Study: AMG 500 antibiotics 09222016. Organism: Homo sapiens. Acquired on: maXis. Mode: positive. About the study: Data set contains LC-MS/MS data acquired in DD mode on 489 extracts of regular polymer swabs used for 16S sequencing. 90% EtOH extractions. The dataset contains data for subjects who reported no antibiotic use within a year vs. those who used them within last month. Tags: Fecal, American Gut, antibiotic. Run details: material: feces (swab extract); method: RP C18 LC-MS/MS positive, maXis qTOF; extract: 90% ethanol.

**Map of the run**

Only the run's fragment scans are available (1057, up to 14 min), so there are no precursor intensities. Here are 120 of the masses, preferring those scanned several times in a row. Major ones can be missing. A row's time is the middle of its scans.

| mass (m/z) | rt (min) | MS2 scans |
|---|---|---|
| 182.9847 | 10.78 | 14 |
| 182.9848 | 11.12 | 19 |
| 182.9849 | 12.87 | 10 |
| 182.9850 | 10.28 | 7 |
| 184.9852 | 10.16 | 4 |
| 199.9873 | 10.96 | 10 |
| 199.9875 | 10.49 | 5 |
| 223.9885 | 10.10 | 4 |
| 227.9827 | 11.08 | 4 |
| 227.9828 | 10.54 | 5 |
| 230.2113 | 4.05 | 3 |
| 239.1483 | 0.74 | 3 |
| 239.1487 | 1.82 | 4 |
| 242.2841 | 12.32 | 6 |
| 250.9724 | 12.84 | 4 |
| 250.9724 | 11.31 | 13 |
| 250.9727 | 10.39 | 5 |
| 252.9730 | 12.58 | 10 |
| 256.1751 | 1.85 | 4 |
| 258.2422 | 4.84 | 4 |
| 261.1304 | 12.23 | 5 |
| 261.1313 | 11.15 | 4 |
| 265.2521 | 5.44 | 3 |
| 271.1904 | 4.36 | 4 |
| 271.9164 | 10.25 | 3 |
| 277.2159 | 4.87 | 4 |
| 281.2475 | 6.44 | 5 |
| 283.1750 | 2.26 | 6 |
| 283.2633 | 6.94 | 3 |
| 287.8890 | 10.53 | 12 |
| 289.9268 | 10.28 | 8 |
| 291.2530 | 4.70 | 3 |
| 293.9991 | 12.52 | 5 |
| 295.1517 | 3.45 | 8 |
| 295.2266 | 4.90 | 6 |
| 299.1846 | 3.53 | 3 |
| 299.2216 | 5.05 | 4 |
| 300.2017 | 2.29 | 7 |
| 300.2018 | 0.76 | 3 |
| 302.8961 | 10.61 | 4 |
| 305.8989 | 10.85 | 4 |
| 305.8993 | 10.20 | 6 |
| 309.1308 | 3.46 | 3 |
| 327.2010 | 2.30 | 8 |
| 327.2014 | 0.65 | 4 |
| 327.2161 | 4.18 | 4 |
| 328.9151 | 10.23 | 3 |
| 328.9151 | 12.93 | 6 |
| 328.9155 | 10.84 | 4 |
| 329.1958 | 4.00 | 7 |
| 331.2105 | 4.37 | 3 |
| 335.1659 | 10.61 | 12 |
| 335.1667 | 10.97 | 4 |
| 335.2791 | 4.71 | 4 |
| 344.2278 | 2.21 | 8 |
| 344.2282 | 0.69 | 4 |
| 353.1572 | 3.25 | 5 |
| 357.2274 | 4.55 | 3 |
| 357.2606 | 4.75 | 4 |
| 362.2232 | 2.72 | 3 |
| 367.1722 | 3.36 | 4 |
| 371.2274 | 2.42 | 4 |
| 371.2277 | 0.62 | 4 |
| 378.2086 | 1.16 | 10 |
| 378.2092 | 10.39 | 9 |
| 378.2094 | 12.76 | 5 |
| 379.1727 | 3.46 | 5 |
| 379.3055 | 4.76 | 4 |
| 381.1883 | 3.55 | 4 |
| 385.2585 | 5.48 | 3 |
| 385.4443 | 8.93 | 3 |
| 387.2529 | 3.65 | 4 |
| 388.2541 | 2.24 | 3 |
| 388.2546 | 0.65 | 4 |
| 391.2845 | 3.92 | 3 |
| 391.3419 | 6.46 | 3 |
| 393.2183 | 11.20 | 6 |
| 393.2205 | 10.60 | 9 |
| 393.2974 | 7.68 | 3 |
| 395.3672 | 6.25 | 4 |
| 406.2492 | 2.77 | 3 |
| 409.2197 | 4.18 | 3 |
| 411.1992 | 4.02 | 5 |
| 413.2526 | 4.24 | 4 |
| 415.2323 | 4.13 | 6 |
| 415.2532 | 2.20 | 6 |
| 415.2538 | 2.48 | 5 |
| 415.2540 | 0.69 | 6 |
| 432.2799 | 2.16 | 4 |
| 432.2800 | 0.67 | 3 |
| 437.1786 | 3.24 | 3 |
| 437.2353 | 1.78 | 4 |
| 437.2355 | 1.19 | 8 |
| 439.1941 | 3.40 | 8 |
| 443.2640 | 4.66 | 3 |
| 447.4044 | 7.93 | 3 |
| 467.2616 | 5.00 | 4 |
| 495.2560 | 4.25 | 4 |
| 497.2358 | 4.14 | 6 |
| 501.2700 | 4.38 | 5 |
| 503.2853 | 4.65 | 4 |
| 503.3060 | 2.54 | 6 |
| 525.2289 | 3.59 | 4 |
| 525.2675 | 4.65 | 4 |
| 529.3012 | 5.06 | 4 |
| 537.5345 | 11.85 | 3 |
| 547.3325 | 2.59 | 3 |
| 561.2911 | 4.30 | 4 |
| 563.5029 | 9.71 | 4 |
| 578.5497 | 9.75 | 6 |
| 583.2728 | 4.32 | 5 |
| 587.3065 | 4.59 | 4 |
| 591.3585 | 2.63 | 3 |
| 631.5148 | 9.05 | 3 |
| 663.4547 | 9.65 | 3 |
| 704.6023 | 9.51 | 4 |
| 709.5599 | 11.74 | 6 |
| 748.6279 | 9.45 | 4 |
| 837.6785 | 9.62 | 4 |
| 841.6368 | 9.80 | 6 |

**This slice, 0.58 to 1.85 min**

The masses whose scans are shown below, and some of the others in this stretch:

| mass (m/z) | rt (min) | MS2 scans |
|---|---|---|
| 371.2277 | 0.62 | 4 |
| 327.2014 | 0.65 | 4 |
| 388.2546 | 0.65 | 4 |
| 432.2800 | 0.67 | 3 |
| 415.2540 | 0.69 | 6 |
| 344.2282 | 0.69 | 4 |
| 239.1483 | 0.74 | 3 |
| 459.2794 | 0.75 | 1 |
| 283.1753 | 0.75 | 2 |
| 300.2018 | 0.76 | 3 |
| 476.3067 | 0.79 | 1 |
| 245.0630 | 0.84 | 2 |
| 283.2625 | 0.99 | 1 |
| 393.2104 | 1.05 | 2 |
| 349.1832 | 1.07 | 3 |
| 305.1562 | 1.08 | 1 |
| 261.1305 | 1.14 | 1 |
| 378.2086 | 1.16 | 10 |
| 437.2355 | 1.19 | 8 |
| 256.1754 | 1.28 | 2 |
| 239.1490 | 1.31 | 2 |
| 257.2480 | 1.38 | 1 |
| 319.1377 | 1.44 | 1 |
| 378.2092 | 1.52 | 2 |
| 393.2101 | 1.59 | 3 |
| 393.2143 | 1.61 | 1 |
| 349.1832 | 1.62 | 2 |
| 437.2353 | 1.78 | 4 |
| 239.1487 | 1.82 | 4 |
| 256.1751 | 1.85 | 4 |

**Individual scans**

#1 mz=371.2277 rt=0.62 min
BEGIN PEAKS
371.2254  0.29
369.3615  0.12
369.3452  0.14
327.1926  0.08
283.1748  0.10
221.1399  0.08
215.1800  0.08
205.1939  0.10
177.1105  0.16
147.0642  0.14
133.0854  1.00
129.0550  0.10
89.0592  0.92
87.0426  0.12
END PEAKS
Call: Ion formula probably C16H35O9+.
Annotated peaks: 371.2254 = C16H35O9+ (precursor); 283.1748 = C12H27O7+ (loss of C4H8O2); 205.1939 = C15H25+; 177.1105 = C8H17O4+ (loss of C8H18O5); 147.0642 = C6H11O4+; 133.0854 = C6H13O3+; 129.0550 = C6H9O3+; 89.0592 = C4H9O2+; 87.0426 = C4H7O2+

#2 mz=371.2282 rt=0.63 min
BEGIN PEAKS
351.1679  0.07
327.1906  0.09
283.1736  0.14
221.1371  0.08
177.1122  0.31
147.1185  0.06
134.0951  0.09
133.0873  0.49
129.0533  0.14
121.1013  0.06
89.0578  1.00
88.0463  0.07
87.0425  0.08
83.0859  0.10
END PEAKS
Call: Ion formula probably C16H35O9+.

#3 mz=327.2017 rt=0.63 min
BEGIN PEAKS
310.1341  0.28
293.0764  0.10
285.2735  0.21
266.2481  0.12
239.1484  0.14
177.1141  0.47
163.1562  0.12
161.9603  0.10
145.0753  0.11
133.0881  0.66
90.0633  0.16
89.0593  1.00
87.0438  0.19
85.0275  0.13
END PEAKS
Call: Best structure, with high confidence: heptaethylene glycol, OCCOCCOCCOCCOCCOCCOCCO (C14H30O8, [M+H]+). Some main peaks are unassigned, so the spectrum may be mixed.

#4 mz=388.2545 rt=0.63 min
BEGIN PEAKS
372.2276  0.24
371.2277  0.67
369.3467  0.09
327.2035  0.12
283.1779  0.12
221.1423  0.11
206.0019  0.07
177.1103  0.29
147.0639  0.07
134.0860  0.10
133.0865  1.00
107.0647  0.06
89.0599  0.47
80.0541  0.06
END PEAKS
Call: Ion formula probably C16H38NO9+. A better scan would help confirm this.

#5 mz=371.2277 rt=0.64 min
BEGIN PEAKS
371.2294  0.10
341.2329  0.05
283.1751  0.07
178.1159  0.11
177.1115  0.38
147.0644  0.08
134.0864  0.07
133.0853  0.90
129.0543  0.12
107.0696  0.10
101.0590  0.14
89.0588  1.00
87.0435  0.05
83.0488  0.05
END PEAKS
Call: Likely Octaethylene glycol, OCCOCCOCCOCCOCCOCCOCCOCCO (C16H34O9, [M+H]+). Class: Organooxygen compounds.
Possible structures for C16H34O9 [M+H]+ (probability): Octaethylene glycol, OCCOCCOCCOCCOCCOCCOCCOCCO 87%; other 13%
Annotated peaks: 371.2294 = C16H35O9+ (precursor); 283.1751 = C12H27O7+ (loss of C4H8O2); 177.1115 = C8H17O4+ (loss of C8H18O5); 147.0644 = C6H11O4+; 133.0853 = C6H13O3+; 129.0543 = C6H9O3+; 107.0696 = C4H11O3+; 101.0590 = C5H9O2+; 89.0588 = C4H9O2+; 87.0435 = C4H7O2+; 83.0488 = C5H7O+

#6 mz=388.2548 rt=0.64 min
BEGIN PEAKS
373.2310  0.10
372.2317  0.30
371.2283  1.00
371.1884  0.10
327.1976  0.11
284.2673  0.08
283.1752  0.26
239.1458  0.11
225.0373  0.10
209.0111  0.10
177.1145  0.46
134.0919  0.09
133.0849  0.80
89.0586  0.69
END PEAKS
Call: Appears at about the same time as scan 5, and together they fit one molecule, C16H34O9, as [M+H]+ there and [M+NH4]+ here. That would make the ion C16H38NO9+.
Annotated peaks: 327.1976 = C14H31O8+ (loss of C2H7NO); 283.1752 = C12H27O7+ (loss of C4H11NO2); 177.1145 = C11H15NO+•; 133.0849 = C6H13O3+; 89.0586 = C4H9O2+

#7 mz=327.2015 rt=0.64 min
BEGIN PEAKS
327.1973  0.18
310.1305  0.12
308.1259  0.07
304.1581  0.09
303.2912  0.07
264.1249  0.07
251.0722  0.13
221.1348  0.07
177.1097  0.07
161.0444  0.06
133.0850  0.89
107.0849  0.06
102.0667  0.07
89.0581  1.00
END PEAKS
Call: Ion formula probably C14H31O8+. Some main peaks are unassigned, so the spectrum may be mixed.

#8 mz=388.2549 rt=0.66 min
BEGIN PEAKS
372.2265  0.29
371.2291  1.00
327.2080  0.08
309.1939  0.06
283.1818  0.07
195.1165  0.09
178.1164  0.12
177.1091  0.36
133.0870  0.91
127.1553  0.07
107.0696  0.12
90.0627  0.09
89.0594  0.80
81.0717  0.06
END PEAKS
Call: Comes out with scan 5, and together they fit one molecule, C16H34O9, as [M+H]+ there and [M+NH4]+ here. That would make the ion C16H38NO9+.
Annotated peaks: 195.1165 = C15H15+; 107.0696 = C4H11O3+; 89.0594 = C4H9O2+

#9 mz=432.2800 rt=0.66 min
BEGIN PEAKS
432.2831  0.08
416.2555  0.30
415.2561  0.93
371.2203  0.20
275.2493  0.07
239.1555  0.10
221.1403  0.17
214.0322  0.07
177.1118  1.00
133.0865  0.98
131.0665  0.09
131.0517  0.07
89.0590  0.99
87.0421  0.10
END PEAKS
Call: Ion formula probably C18H42NO10+. A better scan would help confirm this.

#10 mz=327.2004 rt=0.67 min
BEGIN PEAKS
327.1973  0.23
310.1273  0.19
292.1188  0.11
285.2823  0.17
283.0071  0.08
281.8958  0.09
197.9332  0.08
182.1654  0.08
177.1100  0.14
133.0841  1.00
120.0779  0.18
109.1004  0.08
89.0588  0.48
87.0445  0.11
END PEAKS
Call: Ion formula probably C14H31O8+. Some main peaks are unassigned, so the spectrum may be mixed.

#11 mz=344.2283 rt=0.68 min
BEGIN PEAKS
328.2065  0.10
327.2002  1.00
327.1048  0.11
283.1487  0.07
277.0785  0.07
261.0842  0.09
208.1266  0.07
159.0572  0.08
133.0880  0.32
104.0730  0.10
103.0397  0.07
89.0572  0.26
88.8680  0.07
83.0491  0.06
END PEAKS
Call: Elutes with scan 3, and the two masses fit one molecule, C14H30O8, as [M+H]+ there and [M+NH4]+ here. The ion is then C14H34NO8+.
Annotated peaks: 327.2002 = C14H31O8+ (loss of NH3); 83.0491 = C5H7O+

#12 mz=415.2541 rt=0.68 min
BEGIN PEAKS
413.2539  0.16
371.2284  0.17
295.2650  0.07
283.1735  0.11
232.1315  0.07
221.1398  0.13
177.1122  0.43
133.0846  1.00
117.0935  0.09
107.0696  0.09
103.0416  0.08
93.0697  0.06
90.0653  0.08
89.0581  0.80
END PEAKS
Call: Likely Nonaethylene glycol, OCCOCCOCCOCCOCCOCCOCCOCCOCCO (C18H38O10, [M+H]+). A better scan would help confirm this.
Possible structures for C18H38O10 [M+H]+ (probability): Nonaethylene glycol, OCCOCCOCCOCCOCCOCCOCCOCCOCCO 90%; other 10%
Annotated peaks: 283.1735 = C12H27O7+ (loss of C6H12O3); 177.1122 = C8H17O4+; 133.0846 = C6H13O3+; 107.0696 = C4H11O3+; 93.0697 = C7H9+

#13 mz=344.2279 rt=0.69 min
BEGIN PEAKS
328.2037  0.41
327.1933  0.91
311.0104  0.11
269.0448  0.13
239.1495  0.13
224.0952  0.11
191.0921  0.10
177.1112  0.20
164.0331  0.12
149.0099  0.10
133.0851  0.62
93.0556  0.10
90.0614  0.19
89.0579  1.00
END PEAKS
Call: Elutes with scan 3, and the two masses fit one molecule, C14H30O8, as [M+H]+ there and [M+NH4]+ here. So this ion is probably C14H34NO8+.

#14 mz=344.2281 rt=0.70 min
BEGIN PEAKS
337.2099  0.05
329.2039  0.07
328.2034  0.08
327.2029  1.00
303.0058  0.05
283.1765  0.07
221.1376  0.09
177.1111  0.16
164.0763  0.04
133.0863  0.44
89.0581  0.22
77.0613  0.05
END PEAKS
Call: Appears at about the same time as scan 3, and together they fit one molecule, C14H30O8, as [M+H]+ there and [M+NH4]+ here. The ion is then C14H34NO8+.

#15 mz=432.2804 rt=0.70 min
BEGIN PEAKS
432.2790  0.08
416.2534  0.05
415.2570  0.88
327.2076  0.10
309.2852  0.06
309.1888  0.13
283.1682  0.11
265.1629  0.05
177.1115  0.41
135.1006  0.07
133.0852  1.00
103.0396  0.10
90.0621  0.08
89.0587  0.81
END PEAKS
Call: Comes out with scan 12, and together they fit one molecule, C18H38O10, as [M+H]+ there and [M+NH4]+ here. The ion is then C18H42NO10+.
Annotated peaks: 432.2790 = C18H42NO10+ (precursor); 177.1115 = C8H17O4+; 135.1006 = C6H15O3+; 133.0852 = C6H13O3+; 89.0587 = C4H9O2+

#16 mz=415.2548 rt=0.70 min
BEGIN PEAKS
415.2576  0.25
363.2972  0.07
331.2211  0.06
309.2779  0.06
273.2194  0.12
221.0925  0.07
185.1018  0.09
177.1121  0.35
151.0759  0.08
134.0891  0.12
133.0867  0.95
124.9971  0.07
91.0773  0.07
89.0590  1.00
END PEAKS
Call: Likely Nonaethylene glycol, OCCOCCOCCOCCOCCOCCOCCOCCOCCO (C18H38O10, [M+H]+). Class: Organooxygen compounds.
Possible structures for C18H38O10 [M+H]+ (probability): Nonaethylene glycol, OCCOCCOCCOCCOCCOCCOCCOCCOCCO 82%; OCCOCCOCCOCC(COCCO)COCCOCCOCCO 3%; other 15%
Annotated peaks: 177.1121 = C8H17O4+; 89.0590 = C4H9O2+

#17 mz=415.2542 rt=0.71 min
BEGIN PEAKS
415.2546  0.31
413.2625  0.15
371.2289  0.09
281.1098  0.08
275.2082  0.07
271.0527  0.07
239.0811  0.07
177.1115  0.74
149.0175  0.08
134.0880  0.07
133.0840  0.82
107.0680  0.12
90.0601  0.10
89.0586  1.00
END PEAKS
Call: Likely Nonaethylene glycol, OCCOCCOCCOCCOCCOCCOCCOCCOCCO (C18H38O10, [M+H]+). A better scan would help confirm this.
Possible structures for C18H38O10 [M+H]+ (probability): Nonaethylene glycol, OCCOCCOCCOCCOCCOCCOCCOCCOCCO 76%; OCCOCCOCCOCCOCCOCC(O)CCC(CO)(CO)CO 3%; other 21%
Annotated peaks: 415.2546 = C18H39O10+ (precursor); 177.1115 = C8H17O4+; 89.0586 = C4H9O2+

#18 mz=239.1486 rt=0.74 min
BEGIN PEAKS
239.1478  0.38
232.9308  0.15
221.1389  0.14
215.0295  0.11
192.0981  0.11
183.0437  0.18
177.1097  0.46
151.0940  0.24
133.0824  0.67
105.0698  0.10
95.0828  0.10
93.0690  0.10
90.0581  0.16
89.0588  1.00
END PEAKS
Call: Tentatively pentaethylene glycol, OCCOCCOCCOCCOCCO (C10H22O6, [M+H]+). Some main peaks are unassigned, so the spectrum may be mixed.

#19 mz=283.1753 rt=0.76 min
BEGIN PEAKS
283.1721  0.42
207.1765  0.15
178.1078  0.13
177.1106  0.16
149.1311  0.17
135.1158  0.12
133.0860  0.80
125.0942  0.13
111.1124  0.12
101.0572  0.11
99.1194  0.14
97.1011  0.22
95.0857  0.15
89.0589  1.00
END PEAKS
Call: Tentatively Hexaethylene glycol, OCCOCCOCCOCCOCCOCCO (C12H26O7, [M+H]+).
Possible structures for C12H26O7 [M+H]+ (probability): Hexaethylene glycol, OCCOCCOCCOCCOCCOCCO 58%; other 42%
Annotated peaks: 283.1721 = C12H27O7+ (precursor); 177.1106 = C8H17O4+ (loss of C4H10O3); 149.1311 = C11H17+; 135.1158 = C10H15+; 133.0860 = C6H13O3+ (loss of C6H14O4); 97.1011 = C7H13+; 95.0857 = C7H11+; 89.0589 = C4H9O2+ (loss of C8H18O5)

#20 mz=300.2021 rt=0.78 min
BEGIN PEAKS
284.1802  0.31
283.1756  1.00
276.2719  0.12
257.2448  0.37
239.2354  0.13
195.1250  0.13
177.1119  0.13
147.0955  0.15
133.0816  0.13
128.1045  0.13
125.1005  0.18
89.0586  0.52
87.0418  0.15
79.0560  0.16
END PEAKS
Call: Appears at about the same time as scan 19, and together they fit one molecule, C12H26O7, as [M+H]+ there and [M+NH4]+ here. So this ion is probably C12H30NO7+.

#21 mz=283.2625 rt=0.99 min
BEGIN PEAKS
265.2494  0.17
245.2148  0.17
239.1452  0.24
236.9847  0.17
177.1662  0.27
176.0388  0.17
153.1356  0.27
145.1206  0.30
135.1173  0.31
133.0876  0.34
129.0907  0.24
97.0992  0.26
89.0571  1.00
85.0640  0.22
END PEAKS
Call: Ion formula probably C18H35O2+. Some main peaks are unassigned, so the spectrum may be mixed.

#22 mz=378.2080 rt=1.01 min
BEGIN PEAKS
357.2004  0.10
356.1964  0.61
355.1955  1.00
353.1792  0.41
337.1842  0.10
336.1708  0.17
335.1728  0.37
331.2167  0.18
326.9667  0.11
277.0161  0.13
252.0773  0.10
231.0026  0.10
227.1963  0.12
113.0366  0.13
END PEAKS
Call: No confident formula. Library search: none.

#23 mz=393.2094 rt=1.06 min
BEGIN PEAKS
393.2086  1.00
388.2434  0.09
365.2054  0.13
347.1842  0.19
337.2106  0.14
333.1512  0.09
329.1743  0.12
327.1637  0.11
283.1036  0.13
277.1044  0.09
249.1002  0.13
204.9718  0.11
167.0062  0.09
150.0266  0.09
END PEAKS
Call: Ion formula probably C16H34NaO9+. This ion alone may not settle the call.

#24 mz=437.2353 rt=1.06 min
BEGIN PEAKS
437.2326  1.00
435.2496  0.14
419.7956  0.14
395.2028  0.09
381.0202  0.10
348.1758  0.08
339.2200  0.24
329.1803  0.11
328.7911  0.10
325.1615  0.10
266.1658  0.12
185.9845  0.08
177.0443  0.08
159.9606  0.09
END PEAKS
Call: Ion formula probably C18H38NaO10+. This ion alone may not settle the call.

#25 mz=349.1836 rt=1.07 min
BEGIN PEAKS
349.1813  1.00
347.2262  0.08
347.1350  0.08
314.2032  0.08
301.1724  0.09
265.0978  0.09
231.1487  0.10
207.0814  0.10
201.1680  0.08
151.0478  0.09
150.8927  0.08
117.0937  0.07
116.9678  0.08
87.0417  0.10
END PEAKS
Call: Ion formula probably C14H30NaO8+. This ion alone may not settle the call.

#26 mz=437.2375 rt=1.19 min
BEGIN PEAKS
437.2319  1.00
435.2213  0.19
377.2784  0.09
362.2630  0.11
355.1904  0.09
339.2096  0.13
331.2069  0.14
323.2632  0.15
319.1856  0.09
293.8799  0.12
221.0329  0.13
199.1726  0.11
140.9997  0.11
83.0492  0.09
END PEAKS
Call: Ion formula probably C18H38NaO10+. This ion alone may not settle the call.

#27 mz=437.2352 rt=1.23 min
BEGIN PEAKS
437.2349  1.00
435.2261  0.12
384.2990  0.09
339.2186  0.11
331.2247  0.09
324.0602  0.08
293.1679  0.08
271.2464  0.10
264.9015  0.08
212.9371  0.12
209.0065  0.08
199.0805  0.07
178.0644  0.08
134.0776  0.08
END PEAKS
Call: Ion formula probably C18H38NaO10+. This ion alone may not settle the call.

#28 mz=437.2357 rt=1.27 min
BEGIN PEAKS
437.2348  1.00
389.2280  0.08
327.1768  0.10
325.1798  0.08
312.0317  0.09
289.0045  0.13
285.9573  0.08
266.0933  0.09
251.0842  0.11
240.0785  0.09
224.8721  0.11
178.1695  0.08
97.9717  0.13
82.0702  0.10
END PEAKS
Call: Composition C18H38NaO10+; not identified further. This ion alone may not settle the call.

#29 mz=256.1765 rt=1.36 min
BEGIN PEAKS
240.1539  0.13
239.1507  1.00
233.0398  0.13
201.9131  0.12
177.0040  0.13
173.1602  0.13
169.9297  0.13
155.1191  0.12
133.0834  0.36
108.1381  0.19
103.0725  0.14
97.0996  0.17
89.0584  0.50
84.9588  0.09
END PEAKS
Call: By mass alone: 97.0996 C7H13+. No confident formula. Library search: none.

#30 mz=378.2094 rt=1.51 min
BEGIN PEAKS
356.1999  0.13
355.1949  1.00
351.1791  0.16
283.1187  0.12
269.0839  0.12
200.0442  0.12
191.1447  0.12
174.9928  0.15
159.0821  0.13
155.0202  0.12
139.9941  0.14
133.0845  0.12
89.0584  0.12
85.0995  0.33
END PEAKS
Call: By mass alone: 89.0584 C4H9O2+. No confident formula. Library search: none.

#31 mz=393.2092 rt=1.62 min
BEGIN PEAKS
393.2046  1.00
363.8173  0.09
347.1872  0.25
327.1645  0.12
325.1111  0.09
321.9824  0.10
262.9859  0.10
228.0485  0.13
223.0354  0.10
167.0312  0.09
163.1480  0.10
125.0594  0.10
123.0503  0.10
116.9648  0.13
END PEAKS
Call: By mass alone: 163.1480 C12H19+, 125.0594 C7H9O2+. No confident formula. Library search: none.

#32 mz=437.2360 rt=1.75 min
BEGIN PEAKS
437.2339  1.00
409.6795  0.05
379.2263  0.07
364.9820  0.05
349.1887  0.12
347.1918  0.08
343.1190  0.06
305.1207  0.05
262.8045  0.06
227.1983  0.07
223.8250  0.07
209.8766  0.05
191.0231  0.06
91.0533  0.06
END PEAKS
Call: Ion formula probably C18H38NaO10+. This ion alone may not settle the call.

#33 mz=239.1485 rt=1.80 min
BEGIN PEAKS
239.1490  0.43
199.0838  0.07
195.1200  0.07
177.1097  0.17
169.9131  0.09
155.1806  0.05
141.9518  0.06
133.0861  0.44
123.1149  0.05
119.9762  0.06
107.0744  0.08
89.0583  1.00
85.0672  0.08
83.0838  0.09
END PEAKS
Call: Likely pentaethylene glycol, OCCOCCOCCOCCOCCO (C10H22O6, [M+H]+).
Possible structures for C10H22O6 [M+H]+ (probability): pentaethylene glycol, OCCOCCOCCOCCOCCO 77%; other 23%
Annotated peaks: 239.1490 = C10H23O6+ (precursor); 133.0861 = C6H13O3+ (loss of C4H10O3); 89.0583 = C4H9O2+ (loss of C6H14O4)

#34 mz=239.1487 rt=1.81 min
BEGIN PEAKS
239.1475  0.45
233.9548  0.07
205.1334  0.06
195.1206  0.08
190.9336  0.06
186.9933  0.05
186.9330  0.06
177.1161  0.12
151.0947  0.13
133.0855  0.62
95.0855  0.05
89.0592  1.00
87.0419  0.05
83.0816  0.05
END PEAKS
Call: Likely pentaethylene glycol, OCCOCCOCCOCCOCCO (C10H22O6, [M+H]+). A better scan would help confirm this.
Possible structures for C10H22O6 [M+H]+ (probability): pentaethylene glycol, OCCOCCOCCOCCOCCO 72%; other 28%
Annotated peaks: 239.1475 = C10H23O6+ (precursor); 195.1206 = C8H19O5+ (loss of C2H4O); 151.0947 = C6H15O4+ (loss of C4H8O2); 133.0855 = C6H13O3+ (loss of C4H10O3); 95.0855 = C7H11+; 89.0592 = C4H9O2+ (loss of C6H14O4)

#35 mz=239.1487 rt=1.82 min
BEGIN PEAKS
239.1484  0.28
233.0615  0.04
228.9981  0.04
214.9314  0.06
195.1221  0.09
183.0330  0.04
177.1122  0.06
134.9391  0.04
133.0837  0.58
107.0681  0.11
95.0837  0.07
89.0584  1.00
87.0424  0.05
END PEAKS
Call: [M+H]+ of C10H22O6; probably pentaethylene glycol, OCCOCCOCCOCCOCCO or a near isomer. A better scan would help confirm this.
Possible structures for C10H22O6 [M+H]+ (probability): pentaethylene glycol, OCCOCCOCCOCCOCCO 47%; other 53%
Annotated peaks: 239.1484 = C10H23O6+ (precursor); 195.1221 = C8H19O5+ (loss of C2H4O); 177.1122 = C8H17O4+ (loss of C2H6O2); 89.0584 = C4H9O2+ (loss of C6H14O4)

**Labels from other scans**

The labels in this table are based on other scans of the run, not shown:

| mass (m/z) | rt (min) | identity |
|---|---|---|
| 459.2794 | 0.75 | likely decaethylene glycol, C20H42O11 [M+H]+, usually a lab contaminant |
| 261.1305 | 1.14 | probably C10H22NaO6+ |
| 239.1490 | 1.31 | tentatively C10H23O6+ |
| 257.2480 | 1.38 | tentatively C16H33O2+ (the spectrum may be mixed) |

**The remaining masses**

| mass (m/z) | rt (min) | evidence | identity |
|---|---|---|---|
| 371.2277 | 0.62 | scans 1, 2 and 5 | likely Octaethylene glycol, C16H34O9 [M+H]+, usually a lab contaminant |
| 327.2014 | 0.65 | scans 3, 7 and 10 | likely heptaethylene glycol, C14H30O8 [M+H]+ (the spectrum may be mixed), usually a lab contaminant |
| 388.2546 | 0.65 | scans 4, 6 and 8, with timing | probably [M+NH4]+ of the molecule that gives 371.2277 (likely Octaethylene glycol), usually a lab contaminant |
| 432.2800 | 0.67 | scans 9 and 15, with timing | probably [M+NH4]+ of the molecule that gives 415.2540 (likely Nonaethylene glycol), usually a lab contaminant |
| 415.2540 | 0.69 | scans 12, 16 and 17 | likely Nonaethylene glycol, C18H38O10 [M+H]+, usually a lab contaminant |
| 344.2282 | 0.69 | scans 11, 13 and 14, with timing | probably [M+NH4]+ of the molecule that gives 327.2014 (likely heptaethylene glycol), usually a lab contaminant |
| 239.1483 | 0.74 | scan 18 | tentatively pentaethylene glycol, C10H22O6 [M+H]+ (the spectrum may be mixed), usually a lab contaminant |
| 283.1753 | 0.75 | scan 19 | tentatively Hexaethylene glycol, C12H26O7 [M+H]+, usually a lab contaminant |
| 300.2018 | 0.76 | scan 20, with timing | probably [M+NH4]+ of the molecule that gives 283.1753 (tentatively Hexaethylene glycol), usually a lab contaminant |
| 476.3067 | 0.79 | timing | probably [M+NH4]+ of the molecule that gives 459.2794 (likely decaethylene glycol), usually a lab contaminant |
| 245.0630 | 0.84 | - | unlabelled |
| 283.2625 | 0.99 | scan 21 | tentatively C18H35O2+ (the spectrum may be mixed) |
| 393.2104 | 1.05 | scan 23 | tentatively C16H34NaO9+ |
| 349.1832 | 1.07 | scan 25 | tentatively C14H30NaO8+ |
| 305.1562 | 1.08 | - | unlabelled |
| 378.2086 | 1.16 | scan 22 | unlabelled |
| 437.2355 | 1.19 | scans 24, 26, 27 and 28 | tentatively C18H38NaO10+ |
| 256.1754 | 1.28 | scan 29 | unlabelled |
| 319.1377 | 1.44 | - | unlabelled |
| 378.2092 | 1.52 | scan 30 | unlabelled |
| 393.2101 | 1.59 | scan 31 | unlabelled |
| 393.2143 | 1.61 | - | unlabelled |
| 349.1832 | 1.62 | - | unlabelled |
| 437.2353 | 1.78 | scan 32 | tentatively C18H38NaO10+ |
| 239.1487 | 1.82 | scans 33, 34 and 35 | likely pentaethylene glycol, C10H22O6 [M+H]+, usually a lab contaminant |
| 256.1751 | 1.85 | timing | probably [M+NH4]+ of the molecule that gives 239.1487 (likely pentaethylene glycol), usually a lab contaminant |

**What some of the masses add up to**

- At 0.62 min, 2 masses probably come from one molecule, likely Octaethylene glycol (C16H34O9), usually a lab contaminant: 371.2277 [M+H]+ and 388.2546 [M+NH4]+.
- At 0.65 min, 2 masses probably come from one molecule, likely heptaethylene glycol (C14H30O8), usually a lab contaminant: 327.2014 [M+H]+ and 344.2282 [M+NH4]+.
- At 0.69 min, 2 masses probably come from one molecule, likely Nonaethylene glycol (C18H38O10), usually a lab contaminant: 415.2540 [M+H]+ and 432.2800 [M+NH4]+.
- At 0.75 min, 2 masses probably come from one molecule, likely decaethylene glycol (C20H42O11), usually a lab contaminant: 459.2794 [M+H]+ and 476.3067 [M+NH4]+.
- At 0.75 min, 2 masses probably come from one molecule, tentatively Hexaethylene glycol (C12H26O7), usually a lab contaminant: 283.1753 [M+H]+ and 300.2018 [M+NH4]+.
- At 1.82 min, 2 masses probably come from one molecule, likely pentaethylene glycol (C10H22O6), usually a lab contaminant: 239.1487 [M+H]+ and 256.1751 [M+NH4]+.